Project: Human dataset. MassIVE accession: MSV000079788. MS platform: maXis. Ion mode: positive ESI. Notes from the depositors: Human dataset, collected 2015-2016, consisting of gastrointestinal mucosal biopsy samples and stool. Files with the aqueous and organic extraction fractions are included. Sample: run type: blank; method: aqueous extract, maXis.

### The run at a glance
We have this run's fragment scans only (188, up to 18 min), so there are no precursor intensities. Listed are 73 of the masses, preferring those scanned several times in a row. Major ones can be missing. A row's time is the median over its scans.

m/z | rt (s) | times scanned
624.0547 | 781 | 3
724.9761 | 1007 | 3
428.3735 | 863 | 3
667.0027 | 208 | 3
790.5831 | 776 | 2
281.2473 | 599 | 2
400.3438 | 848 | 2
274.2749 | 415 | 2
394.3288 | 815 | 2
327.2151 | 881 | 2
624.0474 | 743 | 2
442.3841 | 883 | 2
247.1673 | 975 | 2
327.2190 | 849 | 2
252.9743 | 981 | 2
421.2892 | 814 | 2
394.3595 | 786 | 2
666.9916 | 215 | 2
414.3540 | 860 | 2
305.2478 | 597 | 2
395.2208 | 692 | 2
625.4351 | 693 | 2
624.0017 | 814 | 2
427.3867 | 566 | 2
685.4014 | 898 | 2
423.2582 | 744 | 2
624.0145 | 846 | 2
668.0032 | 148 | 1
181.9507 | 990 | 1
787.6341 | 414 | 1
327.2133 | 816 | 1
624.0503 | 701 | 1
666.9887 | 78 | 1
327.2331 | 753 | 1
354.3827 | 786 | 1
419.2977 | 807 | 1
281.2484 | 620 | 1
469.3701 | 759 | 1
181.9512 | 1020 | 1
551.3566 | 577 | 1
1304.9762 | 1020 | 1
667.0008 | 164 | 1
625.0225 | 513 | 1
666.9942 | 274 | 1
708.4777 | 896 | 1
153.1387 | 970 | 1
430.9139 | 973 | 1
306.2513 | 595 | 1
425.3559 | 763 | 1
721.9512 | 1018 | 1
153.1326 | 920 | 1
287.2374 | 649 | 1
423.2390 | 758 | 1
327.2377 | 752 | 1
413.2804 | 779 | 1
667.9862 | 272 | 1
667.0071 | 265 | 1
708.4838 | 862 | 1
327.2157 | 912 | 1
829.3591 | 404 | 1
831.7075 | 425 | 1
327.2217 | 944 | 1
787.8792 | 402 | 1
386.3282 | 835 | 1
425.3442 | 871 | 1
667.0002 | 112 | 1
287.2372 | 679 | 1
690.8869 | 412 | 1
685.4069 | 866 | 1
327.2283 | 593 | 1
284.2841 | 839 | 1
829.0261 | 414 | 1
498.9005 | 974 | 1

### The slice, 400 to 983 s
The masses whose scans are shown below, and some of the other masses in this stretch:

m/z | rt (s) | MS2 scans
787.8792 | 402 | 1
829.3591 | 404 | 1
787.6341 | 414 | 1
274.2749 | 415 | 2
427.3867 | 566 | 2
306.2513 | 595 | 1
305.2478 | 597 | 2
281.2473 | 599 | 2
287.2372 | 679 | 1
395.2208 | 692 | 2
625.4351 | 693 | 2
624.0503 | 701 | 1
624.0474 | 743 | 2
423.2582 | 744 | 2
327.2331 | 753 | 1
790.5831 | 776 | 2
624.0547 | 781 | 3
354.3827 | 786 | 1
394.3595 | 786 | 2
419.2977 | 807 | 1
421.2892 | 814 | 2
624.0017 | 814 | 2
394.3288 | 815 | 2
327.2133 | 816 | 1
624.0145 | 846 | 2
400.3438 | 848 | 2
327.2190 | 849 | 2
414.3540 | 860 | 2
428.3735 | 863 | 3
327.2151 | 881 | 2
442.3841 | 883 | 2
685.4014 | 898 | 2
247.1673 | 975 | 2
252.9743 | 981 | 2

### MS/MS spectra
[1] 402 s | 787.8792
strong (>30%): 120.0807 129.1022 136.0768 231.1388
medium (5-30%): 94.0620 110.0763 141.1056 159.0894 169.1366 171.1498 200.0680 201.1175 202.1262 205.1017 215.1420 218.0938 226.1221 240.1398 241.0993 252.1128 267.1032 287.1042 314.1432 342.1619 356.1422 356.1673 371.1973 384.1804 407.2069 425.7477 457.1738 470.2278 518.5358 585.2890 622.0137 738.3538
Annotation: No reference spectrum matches. No formula scored well. Fragments with one fitting formula: 171.1498 C9H19N2O+, 120.0807 C8H10N+.

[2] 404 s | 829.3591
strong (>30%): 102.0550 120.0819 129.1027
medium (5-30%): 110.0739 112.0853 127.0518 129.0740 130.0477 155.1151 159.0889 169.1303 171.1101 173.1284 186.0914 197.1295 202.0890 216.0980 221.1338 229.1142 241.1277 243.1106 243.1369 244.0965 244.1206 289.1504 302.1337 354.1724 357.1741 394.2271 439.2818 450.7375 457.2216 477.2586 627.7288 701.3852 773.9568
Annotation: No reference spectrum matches. No formula scored well. Fragments with one fitting formula: 129.1027 C6H13N2O+, 102.0550 C4H8NO2+.

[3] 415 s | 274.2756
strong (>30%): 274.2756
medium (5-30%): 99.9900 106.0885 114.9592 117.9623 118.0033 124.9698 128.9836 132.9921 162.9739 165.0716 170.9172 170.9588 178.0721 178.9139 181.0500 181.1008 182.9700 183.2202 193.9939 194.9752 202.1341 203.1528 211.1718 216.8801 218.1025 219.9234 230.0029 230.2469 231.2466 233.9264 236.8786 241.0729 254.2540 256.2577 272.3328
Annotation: The ion is C16H36NO2+. A better scan would help confirm this.

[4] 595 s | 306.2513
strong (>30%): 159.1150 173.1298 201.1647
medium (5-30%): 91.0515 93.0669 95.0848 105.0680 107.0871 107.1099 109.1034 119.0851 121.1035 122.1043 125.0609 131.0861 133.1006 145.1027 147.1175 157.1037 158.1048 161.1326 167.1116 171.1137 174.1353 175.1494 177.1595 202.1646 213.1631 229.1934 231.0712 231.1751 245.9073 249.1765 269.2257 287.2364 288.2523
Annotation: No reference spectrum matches. No formula scored well. Fragments with one fitting formula: 133.1006 C10H13+, 119.0851 C9H11+.

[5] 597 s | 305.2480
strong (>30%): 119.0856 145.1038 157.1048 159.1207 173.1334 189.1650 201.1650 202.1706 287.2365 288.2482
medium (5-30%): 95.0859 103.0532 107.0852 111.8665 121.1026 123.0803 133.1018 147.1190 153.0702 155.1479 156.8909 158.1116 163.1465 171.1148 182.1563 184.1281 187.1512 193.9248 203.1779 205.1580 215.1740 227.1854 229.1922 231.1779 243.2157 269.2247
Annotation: The ion is C20H33O2+. Much of the strong signal is not assigned to this ion.

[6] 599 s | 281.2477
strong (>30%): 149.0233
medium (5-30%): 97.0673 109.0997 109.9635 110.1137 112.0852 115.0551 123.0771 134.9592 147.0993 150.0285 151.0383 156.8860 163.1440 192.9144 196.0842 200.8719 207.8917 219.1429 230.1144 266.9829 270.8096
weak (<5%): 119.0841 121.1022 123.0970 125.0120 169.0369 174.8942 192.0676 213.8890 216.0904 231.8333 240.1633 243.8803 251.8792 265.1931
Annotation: Best ion formula, uncertain: C18H33O2+. A better scan would help confirm this. Much of the strong signal is not assigned to this ion.

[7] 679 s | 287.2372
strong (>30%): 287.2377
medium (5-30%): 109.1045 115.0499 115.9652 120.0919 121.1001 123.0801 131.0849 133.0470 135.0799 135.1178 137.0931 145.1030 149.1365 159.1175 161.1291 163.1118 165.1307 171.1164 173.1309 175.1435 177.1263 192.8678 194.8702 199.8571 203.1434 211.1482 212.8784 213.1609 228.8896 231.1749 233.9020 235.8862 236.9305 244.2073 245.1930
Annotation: The ion is C20H31O+. Much of the strong signal is not assigned to this ion.

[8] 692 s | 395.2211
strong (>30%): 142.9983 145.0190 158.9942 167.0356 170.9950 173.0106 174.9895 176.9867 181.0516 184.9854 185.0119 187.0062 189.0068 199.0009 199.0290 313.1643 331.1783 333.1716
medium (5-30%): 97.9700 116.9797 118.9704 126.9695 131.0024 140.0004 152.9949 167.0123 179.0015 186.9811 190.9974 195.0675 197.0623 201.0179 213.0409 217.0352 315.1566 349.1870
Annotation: Reads as metal adduct ion. Estimated probability 0.71.

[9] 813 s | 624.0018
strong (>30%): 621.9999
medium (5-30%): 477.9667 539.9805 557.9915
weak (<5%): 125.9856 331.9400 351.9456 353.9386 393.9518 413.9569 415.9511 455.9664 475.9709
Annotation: Reads as inorganic or metal-containing ion. Estimated probability 0.80.

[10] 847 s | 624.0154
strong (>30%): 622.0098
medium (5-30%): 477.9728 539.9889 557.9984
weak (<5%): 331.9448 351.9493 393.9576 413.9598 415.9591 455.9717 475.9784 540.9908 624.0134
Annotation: Reads as inorganic or metal-containing ion. Estimated probability 0.80.

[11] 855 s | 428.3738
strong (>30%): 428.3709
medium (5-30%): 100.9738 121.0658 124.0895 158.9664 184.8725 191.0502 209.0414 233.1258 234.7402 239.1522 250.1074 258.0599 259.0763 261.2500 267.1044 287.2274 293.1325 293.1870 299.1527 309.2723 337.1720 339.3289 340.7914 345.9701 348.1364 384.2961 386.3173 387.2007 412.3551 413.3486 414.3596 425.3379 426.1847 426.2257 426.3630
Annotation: Best ion formula, uncertain: C25H50NO4+. A better scan would help confirm this.

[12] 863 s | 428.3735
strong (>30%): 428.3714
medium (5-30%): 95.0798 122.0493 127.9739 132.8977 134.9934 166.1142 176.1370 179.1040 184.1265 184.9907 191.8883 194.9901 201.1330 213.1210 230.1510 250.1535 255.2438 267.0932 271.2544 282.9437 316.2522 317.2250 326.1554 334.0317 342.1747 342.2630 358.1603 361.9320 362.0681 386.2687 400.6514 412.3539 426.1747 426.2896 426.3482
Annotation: Best ion formula, uncertain: C25H50NO4+. A better scan would help confirm this.

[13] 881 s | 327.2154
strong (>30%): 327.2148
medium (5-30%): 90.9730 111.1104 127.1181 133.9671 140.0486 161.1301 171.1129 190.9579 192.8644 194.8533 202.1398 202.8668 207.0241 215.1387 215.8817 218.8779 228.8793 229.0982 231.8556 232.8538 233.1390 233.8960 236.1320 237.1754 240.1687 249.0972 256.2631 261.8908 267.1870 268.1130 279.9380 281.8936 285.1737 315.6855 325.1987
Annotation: Best ion formula, uncertain: C18H31O5+. The call may need more than this one scan. Much of the strong signal is not assigned to this ion.

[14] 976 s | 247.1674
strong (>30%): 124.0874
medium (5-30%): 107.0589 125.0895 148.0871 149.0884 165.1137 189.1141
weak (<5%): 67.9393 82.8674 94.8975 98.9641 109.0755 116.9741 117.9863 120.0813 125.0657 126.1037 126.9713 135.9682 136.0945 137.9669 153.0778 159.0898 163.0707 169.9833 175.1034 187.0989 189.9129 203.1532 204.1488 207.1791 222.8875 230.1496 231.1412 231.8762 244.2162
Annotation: Best ion formula, uncertain: C12H19N6+. Estimated probability 0.74.
Peaks: 107.0589 = C6H7N2+; 124.0874 = C6H10N3+; 148.0871 = C8H10N3+ loss of C4H9N3; 165.1137 = C8H13N4+ loss of C4H6N2; 189.1141 = C10H13N4+ loss of C2H6N2

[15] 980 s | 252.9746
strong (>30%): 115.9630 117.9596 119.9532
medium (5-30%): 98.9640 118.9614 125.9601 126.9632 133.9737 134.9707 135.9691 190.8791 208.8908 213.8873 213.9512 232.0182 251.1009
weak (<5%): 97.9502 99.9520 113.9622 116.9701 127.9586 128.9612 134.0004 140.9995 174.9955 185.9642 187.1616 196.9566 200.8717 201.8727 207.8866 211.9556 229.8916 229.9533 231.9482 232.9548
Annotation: Reads as inorganic or metal-containing ion. Estimated probability 0.80.

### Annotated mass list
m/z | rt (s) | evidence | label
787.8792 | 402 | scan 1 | unlabelled
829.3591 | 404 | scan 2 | unlabelled
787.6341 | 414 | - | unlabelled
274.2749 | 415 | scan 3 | probably C16H36NO2+
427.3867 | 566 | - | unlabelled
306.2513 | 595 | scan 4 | unlabelled
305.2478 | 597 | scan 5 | probably C20H33O2+ (the spectrum may be mixed)
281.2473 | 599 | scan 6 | tentatively C18H33O2+ (the spectrum may be mixed)
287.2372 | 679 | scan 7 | probably C20H31O+ (the spectrum may be mixed)
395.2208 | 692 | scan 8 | probably a metal adduct ion
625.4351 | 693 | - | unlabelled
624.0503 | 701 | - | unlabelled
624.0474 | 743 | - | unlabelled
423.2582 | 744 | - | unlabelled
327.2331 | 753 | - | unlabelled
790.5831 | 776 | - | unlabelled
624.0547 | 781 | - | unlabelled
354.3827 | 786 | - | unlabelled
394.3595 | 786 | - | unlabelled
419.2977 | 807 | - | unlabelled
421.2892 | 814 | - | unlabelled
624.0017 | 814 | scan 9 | probably an inorganic or metal-containing ion
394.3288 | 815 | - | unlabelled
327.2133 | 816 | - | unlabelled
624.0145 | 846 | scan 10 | probably an inorganic or metal-containing ion
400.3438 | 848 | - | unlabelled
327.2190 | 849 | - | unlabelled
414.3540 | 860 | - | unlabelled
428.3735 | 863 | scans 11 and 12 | tentatively C25H50NO4+
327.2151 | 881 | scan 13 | tentatively C18H31O5+ (the spectrum may be mixed)
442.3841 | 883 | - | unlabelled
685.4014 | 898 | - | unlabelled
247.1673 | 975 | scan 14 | tentatively C12H19N6+
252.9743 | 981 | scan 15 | probably an inorganic or metal-containing ion